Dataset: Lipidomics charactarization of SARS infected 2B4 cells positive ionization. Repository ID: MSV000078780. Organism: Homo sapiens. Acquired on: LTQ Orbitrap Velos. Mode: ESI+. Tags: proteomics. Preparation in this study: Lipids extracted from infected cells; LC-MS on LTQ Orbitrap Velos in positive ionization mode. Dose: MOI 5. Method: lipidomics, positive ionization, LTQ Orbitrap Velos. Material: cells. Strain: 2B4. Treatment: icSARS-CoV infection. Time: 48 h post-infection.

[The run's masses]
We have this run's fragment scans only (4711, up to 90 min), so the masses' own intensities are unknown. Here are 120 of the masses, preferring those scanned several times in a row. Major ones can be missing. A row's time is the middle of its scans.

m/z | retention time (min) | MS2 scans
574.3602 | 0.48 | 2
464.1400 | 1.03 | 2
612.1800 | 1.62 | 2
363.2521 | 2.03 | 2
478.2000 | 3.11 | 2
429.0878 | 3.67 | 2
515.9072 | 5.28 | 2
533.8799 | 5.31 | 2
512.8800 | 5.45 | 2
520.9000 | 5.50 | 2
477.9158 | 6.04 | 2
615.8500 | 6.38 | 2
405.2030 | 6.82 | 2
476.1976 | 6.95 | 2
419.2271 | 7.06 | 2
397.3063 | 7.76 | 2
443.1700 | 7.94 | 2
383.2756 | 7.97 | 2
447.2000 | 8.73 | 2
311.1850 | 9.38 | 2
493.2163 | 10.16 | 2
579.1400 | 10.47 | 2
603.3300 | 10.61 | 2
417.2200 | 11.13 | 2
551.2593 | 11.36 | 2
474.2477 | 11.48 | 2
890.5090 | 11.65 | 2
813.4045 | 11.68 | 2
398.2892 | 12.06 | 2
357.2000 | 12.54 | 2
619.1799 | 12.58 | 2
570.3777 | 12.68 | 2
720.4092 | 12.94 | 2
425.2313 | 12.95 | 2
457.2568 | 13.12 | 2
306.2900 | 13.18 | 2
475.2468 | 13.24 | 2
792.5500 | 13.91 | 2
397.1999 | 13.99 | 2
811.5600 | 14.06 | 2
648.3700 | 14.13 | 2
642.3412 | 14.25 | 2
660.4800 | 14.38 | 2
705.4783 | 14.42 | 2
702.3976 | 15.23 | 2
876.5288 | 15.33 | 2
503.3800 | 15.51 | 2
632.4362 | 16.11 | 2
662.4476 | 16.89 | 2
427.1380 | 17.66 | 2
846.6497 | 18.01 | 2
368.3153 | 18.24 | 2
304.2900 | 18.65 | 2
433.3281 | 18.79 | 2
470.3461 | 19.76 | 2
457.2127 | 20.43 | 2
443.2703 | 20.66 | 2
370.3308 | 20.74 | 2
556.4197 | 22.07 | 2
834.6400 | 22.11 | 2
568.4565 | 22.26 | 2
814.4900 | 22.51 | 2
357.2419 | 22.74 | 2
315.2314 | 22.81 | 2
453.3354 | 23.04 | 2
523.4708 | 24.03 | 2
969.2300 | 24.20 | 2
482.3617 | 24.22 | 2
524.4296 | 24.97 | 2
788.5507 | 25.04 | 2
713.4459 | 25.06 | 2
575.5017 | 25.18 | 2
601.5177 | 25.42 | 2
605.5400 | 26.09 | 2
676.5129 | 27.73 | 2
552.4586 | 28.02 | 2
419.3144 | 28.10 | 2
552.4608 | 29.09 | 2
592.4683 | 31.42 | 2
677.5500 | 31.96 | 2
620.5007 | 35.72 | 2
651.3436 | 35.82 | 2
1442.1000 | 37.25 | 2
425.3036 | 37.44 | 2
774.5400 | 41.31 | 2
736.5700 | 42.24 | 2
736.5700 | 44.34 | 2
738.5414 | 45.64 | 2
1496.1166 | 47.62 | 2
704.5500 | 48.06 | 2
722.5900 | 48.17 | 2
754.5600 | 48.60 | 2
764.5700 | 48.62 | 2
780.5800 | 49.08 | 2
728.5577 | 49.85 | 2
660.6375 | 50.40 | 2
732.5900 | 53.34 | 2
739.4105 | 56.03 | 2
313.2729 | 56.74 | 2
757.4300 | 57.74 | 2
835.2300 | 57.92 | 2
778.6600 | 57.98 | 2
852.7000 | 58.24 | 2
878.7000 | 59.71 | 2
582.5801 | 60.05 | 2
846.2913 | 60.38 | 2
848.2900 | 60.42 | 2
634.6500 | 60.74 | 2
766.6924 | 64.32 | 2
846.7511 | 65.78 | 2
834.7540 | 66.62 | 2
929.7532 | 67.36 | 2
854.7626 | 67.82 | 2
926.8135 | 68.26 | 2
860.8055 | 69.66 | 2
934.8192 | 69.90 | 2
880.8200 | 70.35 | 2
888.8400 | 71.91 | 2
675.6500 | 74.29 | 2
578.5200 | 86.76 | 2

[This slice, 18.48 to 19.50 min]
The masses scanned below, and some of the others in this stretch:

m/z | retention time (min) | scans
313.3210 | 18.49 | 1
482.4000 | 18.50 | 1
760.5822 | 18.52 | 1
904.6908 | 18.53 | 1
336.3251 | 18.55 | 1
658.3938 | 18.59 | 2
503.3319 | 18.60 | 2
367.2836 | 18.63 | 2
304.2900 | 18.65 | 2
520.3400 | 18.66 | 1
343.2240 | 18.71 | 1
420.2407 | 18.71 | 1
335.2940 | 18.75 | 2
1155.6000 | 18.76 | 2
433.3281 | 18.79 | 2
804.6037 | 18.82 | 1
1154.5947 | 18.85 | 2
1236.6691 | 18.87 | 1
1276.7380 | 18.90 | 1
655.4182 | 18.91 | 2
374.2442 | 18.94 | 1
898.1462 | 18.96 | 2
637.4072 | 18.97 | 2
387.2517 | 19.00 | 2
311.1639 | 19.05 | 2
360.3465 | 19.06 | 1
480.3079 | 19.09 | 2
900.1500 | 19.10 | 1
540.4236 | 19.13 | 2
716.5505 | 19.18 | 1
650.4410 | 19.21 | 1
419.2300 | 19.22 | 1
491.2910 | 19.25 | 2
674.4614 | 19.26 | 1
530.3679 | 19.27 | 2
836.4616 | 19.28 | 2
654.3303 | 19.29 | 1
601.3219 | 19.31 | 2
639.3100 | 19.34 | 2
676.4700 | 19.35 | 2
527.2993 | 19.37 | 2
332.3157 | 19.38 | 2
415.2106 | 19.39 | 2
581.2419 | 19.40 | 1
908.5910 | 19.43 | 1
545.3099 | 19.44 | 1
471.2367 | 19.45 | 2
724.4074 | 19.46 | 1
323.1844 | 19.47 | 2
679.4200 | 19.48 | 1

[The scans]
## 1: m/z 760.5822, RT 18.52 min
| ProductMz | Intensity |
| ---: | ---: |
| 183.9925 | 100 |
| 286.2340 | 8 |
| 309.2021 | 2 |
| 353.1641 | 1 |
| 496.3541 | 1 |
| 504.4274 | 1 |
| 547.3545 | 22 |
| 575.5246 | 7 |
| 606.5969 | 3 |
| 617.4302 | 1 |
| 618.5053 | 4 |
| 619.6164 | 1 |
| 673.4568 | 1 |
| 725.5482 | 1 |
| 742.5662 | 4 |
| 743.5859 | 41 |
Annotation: Best ion formula, uncertain: C42H83NO8P+. A better scan would help confirm this. Confidence 0.87.
Fragment ions: 183.9925 C7H5O4P+•

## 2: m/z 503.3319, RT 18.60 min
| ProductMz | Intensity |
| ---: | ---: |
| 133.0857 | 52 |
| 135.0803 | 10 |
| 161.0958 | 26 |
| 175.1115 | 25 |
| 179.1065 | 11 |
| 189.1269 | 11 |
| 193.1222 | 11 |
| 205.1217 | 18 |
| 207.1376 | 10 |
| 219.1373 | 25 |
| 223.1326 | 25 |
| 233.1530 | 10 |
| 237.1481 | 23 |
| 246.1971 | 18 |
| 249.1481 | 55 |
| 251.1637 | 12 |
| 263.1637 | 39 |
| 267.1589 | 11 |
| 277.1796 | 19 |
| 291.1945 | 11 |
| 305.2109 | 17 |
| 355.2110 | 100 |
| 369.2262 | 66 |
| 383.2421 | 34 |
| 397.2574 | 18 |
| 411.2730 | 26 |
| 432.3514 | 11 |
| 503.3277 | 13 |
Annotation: Best ion formula, uncertain: C28H48NaO6+. A better scan would help confirm this. Confidence 0.61.
Fragment ions: 135.0803 C9H11O+ | 161.0958 C11H13O+ | 175.1115 C12H15O+ | 179.1065 C11H15O2+ | 189.1269 C13H17O+ | 193.1222 C12H17O2+ | 205.1217 C13H17O2+ | 207.1376 C13H19O2+ | 219.1373 C14H19O2+ | 223.1326 C13H19O3+ | 233.1530 C15H21O2+ | 237.1481 C14H21O3+ | 246.1971 C17H26O+• | 249.1481 C15H21O3+ | 251.1637 C15H23O3+ | 263.1637 C16H23O3+ | 267.1589 C15H23O4+ | 277.1796 C17H25O3+ | 291.1945 C18H27O3+ | 305.2109 C19H29O3+ | 355.2110 C19H31O6+ | 369.2262 C20H33O6+ | 383.2421 C21H35O6+ | 503.3277 C28H48NaO6+ precursor

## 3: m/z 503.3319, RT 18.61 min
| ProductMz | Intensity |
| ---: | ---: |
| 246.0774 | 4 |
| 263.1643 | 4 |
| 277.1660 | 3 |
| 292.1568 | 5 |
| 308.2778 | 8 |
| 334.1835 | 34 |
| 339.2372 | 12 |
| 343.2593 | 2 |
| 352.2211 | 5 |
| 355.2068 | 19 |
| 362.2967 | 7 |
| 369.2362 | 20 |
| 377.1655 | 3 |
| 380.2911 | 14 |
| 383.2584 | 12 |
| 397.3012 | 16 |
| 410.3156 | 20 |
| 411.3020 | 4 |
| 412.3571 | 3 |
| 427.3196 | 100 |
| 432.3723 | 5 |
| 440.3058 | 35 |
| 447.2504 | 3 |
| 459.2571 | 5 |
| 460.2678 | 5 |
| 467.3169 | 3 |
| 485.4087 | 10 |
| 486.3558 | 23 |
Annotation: Best ion formula, uncertain: C28H48NaO6+. A better scan would help confirm this.

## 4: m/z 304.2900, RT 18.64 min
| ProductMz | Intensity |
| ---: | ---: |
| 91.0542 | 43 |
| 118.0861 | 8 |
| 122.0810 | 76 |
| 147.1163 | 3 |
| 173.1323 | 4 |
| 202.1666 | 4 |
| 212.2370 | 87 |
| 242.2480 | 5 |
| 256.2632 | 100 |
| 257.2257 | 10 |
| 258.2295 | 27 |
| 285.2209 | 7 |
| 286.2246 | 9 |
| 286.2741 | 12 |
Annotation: By mass alone: 91.0542 C7H7+. Commonly read as 91.0542 (benzyl or tropylium), though other structures fit. Formula: undetermined. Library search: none.

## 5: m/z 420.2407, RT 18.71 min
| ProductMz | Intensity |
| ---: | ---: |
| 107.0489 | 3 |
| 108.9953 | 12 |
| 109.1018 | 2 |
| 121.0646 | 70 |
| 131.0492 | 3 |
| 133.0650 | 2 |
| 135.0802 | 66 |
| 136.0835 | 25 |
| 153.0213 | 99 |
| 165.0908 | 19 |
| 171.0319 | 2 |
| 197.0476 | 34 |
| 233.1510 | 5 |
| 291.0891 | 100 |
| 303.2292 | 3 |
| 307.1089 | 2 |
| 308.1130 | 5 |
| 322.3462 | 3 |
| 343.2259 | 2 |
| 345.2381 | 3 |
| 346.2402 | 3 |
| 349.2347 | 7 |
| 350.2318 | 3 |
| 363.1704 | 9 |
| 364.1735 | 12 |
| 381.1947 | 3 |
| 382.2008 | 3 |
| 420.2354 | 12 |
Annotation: Tentatively entsufon, CC(C)(C)CC(C)(C)c1ccc(OCCOCCOCCS(=O)(=O)O)cc1 or a related isomer (C20H34O6S, [M+NH4]+). Confidence 0.52. Class: Benzene and substituted derivatives.
Ranked candidates for C20H34O6S [M+NH4]+: entsufon, CC(C)(C)CC(C)(C)c1ccc(OCCOCCOCCS(=O)(=O)O)cc1 46% | something else 54%
Fragment ions: 108.9953 C2H5O3S+ | 121.0646 C8H9O+ | 135.0802 C9H11O+ | 153.0213 C4H9O4S+ | 165.0908 C10H13O2+ | 197.0476 C6H13O5S+ | 291.0891 C12H19O6S+

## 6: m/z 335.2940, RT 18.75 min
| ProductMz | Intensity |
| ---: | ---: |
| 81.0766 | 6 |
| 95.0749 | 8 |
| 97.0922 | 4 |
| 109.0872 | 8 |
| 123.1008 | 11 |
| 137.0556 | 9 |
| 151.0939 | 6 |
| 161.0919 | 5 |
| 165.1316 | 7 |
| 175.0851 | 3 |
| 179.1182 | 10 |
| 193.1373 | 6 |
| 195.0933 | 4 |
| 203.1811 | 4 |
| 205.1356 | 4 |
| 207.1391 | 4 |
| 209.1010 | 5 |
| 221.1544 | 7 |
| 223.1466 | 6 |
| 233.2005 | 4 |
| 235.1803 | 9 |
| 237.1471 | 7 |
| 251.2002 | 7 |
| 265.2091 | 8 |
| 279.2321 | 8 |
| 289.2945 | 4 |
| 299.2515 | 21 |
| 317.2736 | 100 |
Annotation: Composition C22H39O2+; not identified further. A better scan would help confirm this. Much of the strong signal is not assigned to this ion.

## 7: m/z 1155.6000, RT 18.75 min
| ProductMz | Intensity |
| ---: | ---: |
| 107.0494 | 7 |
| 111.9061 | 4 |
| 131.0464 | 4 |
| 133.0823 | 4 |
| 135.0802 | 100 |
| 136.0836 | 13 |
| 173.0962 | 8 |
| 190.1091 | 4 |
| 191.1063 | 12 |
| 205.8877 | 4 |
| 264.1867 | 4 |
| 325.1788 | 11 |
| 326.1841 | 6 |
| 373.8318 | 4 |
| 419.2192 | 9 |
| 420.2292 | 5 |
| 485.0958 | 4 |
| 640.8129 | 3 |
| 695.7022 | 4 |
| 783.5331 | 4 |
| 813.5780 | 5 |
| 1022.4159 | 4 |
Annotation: By mass alone: 135.0802 C9H11O+, 107.0494 C7H7O+. Formula: undetermined. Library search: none.

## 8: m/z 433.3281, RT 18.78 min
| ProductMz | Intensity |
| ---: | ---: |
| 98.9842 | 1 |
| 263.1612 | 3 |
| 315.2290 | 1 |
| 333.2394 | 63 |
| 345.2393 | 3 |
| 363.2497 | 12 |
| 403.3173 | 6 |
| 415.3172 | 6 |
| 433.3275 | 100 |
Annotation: Ranked ion formulas (unconfirmed): C25H46NaO4+ 0.33; C22H45N2O6+ 0.11. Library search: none.

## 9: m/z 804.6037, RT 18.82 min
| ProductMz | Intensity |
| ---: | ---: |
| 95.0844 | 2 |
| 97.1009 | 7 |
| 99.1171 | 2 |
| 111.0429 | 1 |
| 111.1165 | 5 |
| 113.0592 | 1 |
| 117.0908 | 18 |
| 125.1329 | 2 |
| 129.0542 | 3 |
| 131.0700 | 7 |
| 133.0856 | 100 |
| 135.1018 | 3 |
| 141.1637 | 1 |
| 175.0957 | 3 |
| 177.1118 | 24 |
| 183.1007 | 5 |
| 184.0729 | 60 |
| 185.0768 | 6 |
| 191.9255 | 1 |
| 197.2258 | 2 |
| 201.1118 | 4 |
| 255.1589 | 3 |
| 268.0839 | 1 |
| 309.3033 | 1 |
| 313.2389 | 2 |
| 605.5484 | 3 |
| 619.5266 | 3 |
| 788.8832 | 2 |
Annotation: By mass alone: 133.0856 C6H13O3+, 131.0700 C6H11O3+, 117.0908 C6H13O2+, 111.1165 C8H15+, 97.1009 C7H13+. Commonly read as 133.0856 (polyethylene glycol unit), though other structures fit. Formula: undetermined. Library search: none.

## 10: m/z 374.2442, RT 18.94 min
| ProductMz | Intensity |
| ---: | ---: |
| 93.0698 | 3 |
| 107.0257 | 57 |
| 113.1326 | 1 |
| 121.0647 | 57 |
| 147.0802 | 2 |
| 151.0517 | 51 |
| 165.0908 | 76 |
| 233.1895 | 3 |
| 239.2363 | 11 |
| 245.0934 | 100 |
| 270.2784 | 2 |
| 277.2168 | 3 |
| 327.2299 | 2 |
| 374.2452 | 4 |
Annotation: Ion C20H37ClNO3+, likely [M+NH4]+ of C20H33ClO3; structure open. Confidence 0.75.
Ranked candidates for C20H33ClO3 [M+NH4]+: CC(C)(C)CC(C)(C)c1ccc(OCCOCCOCCCl)cc1 25% | something else 75%
Fragment ions: 107.0257 C4H8ClO+ | 121.0647 C8H9O+ | 151.0517 C6H12ClO2+ | 165.0908 C10H13O2+ | 239.2363 C16H31O+ | 245.0934 C12H18ClO3+ | 374.2452 C20H37ClNO3+ precursor

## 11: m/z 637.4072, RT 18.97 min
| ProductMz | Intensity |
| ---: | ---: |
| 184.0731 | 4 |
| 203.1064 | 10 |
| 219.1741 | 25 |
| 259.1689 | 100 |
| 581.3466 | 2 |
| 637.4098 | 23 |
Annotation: Ranked ion formulas (unconfirmed): C39H57O7+ 0.56; C32H62O10P+ 0.13. The first would be C39H56O7 as [M+H]+. Under C39H57O7+: assigned product ions: 259.1689 C17H23O2+, 219.1741 C15H23O+, 203.1064 C13H15O2+. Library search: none.

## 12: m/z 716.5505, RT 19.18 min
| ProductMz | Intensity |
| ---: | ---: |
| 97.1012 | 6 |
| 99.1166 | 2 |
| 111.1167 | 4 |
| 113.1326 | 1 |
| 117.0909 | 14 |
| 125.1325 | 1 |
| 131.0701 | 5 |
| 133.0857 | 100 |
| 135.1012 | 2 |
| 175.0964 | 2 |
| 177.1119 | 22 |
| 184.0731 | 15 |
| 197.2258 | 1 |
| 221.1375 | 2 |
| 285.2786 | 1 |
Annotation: Tentatively CCCCCCCCCCCCCCOCCOCCOCCOCCOCCOCCOCCOCCOCCOCCOCCO or a related isomer (C36H74O12, [M+NH4]+). Confidence 0.52.
Fragment ions: 97.1012 C7H13+ | 111.1167 C8H15+ | 117.0909 C6H13O2+ | 131.0701 C6H11O3+ | 133.0857 C6H13O3+ | 177.1119 C8H17O4+

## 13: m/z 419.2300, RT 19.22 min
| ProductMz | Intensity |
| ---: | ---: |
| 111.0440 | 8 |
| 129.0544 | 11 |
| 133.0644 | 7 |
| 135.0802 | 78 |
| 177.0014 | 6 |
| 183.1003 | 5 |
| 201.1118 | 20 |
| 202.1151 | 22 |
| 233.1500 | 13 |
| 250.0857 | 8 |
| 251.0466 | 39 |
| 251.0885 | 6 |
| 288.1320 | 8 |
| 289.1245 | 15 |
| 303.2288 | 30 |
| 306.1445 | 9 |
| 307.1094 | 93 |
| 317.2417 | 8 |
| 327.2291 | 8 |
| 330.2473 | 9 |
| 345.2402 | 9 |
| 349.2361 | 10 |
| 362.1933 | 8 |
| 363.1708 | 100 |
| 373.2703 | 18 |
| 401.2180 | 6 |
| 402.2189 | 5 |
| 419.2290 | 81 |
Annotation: By mass alone: 135.0802 C9H11O+, 129.0544 C6H9O3+, 111.0440 C6H7O2+. Formula: undetermined. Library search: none.

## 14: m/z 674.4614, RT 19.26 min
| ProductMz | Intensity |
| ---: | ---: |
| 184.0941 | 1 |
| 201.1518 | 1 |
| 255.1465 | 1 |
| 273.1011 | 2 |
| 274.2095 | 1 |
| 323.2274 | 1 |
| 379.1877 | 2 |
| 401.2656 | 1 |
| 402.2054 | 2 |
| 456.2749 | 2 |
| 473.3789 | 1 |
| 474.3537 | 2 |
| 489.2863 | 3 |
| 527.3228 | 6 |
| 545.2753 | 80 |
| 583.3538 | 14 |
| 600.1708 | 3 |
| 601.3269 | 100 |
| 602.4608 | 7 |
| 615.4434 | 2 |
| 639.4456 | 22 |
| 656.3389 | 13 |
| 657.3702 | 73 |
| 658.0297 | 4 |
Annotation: Best ion formula, uncertain: C39H64NO8+. A better scan would help confirm this. Much of the strong signal is not assigned to this ion.

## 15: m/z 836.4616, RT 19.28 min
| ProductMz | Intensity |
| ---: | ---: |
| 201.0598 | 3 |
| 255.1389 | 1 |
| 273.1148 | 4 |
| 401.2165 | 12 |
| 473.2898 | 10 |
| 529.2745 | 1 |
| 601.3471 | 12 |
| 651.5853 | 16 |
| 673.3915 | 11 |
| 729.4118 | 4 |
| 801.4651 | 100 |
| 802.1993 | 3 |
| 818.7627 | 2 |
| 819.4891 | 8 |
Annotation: Best ion formula, uncertain: C40H70NO17+. A better scan would help confirm this. Much of the strong signal is not assigned to this ion.

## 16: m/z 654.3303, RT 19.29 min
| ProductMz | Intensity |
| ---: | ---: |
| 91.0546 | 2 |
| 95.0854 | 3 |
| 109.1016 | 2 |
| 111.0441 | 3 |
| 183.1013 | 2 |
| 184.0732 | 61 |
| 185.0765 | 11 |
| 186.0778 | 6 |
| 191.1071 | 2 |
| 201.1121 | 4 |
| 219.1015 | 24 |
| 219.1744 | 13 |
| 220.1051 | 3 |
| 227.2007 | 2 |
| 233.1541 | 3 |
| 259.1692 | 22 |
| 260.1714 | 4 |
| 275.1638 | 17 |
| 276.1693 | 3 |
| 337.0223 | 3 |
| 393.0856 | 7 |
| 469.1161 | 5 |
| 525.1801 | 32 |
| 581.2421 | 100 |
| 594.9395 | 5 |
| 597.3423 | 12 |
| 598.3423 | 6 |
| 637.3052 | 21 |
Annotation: Best ion formula, uncertain: C33H54NO8P2+. A better scan would help confirm this. Confidence 0.83.
Fragment ions: 184.0732 C5H15NO4P+ | 201.1121 C10H17O4+ | 219.1015 C13H15O3+ | 219.1744 C15H23O+ | 259.1692 C17H23O2+ | 275.1638 C17H23O3+ | 393.0856 C15H23O8P2+ | 469.1161 C21H27O8P2+ | 525.1801 C25H35O8P2+ | 581.2421 C29H43O8P2+ loss of C4H11N | 598.3423 C31H54NO6P2+ loss of C2O2 | 637.3052 C33H51O8P2+ loss of NH3

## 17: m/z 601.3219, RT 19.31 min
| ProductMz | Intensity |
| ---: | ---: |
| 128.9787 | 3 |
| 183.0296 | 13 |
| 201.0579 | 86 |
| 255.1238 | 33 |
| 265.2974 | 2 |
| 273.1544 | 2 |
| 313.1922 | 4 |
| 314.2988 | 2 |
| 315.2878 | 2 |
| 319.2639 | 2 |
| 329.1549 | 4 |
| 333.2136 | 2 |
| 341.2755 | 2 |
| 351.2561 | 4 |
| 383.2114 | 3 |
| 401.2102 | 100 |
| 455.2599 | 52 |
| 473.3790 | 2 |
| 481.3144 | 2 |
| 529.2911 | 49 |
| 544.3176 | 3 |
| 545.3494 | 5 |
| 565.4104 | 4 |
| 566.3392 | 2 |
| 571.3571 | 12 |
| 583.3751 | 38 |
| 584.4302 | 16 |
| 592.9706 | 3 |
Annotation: Composition C30H49O12+; not identified further. A better scan would help confirm this. Much of the strong signal is not assigned to this ion.

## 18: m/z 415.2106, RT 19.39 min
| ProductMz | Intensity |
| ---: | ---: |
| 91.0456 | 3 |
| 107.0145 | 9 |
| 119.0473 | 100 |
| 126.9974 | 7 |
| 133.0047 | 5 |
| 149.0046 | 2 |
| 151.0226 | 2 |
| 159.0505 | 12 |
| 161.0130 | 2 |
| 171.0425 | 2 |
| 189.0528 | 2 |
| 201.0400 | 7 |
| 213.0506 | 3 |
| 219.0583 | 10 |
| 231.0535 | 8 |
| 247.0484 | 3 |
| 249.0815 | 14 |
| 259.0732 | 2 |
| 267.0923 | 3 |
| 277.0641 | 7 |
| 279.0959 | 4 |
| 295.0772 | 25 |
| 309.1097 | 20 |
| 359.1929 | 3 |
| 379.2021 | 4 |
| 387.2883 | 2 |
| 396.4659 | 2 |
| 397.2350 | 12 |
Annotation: Composition C24H31O6+; not identified further. A better scan would help confirm this. Much of the strong signal is not assigned to this ion.

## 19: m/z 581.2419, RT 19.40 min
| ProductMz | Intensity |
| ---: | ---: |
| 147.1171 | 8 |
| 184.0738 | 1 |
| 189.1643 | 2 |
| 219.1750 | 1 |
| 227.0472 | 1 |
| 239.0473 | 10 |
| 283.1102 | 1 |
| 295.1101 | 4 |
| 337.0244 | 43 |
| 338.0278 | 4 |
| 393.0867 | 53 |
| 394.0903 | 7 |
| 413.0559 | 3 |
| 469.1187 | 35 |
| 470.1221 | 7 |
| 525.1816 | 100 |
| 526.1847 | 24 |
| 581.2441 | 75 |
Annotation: Mass differences fit C4H8 to 525.1816. By mass alone: 147.1171 C11H15+. Formula: undetermined. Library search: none.

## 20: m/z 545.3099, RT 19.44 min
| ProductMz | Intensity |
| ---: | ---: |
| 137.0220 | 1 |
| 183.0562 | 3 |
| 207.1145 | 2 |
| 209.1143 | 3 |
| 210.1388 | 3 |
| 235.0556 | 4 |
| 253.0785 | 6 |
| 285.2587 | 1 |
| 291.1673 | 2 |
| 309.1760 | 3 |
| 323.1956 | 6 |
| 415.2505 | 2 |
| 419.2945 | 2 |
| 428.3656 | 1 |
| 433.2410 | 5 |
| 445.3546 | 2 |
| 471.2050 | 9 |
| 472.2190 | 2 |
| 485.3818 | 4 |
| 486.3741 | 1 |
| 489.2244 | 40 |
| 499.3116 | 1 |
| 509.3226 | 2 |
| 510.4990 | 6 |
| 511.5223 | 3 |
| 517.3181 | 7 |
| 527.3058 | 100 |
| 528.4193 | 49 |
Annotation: Best ion formula, uncertain: C31H45O8+. This ion alone may not settle the call.

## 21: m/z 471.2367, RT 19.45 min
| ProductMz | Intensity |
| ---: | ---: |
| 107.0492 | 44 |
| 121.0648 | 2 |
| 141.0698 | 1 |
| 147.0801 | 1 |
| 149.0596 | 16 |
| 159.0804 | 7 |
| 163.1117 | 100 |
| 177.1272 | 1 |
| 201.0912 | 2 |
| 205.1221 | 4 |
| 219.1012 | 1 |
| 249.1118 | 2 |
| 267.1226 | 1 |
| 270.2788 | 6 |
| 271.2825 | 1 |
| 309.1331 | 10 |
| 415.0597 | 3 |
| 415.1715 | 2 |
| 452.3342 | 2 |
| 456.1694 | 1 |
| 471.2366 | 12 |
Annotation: Ion C27H35O7+, likely [M+H]+ of C27H34O7; structure open. Confidence 0.76.
Ranked candidates for C27H34O7 [M+H]+: CC(C)(C)c1cc(CCC(=O)OCC2(COC(=O)CCc3ccc(O)cc3)COC2)ccc1O (in silico) 17% | something else 83%
Fragment ions: 107.0492 C7H7O+ | 149.0596 C9H9O2+ | 159.0804 C11H11O+ | 163.1117 C11H15O+ | 309.1331 C16H21O6+ | 471.2366 C27H35O7+ precursor

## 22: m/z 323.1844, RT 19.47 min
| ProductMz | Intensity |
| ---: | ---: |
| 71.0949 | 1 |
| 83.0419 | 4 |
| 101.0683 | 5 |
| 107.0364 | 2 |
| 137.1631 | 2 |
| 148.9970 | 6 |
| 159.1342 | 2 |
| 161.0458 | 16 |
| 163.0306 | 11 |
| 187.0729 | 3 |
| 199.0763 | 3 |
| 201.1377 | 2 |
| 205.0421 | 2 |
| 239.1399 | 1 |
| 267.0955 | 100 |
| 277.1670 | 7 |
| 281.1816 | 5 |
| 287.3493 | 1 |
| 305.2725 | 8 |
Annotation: Best ion formula, uncertain: C18H27O5+. A better scan would help confirm this. Much of the strong signal is not assigned to this ion.

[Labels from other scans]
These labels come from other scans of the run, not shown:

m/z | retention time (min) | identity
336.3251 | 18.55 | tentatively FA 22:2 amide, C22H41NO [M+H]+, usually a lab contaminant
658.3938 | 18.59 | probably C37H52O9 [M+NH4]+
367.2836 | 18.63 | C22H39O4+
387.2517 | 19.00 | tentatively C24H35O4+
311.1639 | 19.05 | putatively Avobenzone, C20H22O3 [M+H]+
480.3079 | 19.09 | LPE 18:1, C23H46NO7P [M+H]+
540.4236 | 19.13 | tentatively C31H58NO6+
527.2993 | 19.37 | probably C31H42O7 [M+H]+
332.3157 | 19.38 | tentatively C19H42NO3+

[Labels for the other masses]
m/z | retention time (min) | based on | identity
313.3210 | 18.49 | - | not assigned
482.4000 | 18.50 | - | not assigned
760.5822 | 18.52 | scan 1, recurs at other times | tentatively C42H83NO8P+ (perhaps background, or a peak's tail)
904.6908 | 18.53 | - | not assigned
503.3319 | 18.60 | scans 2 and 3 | tentatively C28H48NaO6+, in a PEG-type series, so probably a contaminant
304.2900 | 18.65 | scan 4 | not assigned
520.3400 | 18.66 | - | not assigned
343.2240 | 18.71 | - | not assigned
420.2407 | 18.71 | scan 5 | tentatively entsufon or an isomer, C20H34O6S [M+NH4]+, usually a lab contaminant
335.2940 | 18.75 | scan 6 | probably C22H39O2+ (the spectrum may be mixed)
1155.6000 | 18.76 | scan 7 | not assigned
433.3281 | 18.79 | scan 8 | not assigned
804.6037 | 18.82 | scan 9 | not assigned
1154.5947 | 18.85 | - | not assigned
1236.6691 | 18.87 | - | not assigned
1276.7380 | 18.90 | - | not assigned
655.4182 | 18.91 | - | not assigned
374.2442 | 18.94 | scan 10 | probably C20H33ClO3 [M+NH4]+
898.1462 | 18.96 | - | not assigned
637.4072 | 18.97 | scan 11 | not assigned
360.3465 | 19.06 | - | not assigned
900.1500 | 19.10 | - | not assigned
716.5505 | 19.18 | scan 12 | tentatively CCCCCCCCCCCCCCOCCOCCOCCOCCOCCOCCOCCOCCOCCOCCOCCO or an isomer, C36H74O12 [M+NH4]+, usually a lab contaminant
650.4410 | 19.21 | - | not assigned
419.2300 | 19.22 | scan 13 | not assigned
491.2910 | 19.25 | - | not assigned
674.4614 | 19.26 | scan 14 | tentatively C39H64NO8+ (the spectrum may be mixed)
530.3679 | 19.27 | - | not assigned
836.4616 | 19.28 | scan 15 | tentatively C40H70NO17+ (the spectrum may be mixed)
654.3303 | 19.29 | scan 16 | tentatively C33H54NO8P2+
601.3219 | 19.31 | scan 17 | probably C30H49O12+ (the spectrum may be mixed)
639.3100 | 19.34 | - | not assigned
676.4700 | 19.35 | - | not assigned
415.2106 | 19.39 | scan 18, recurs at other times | probably C24H31O6+ (the spectrum may be mixed) (perhaps background, or a peak's tail)
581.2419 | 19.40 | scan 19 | not assigned
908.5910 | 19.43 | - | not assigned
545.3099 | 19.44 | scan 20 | tentatively C31H45O8+
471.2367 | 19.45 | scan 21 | probably C27H34O7 [M+H]+
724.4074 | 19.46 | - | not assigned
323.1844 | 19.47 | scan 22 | tentatively C18H27O5+ (the spectrum may be mixed)
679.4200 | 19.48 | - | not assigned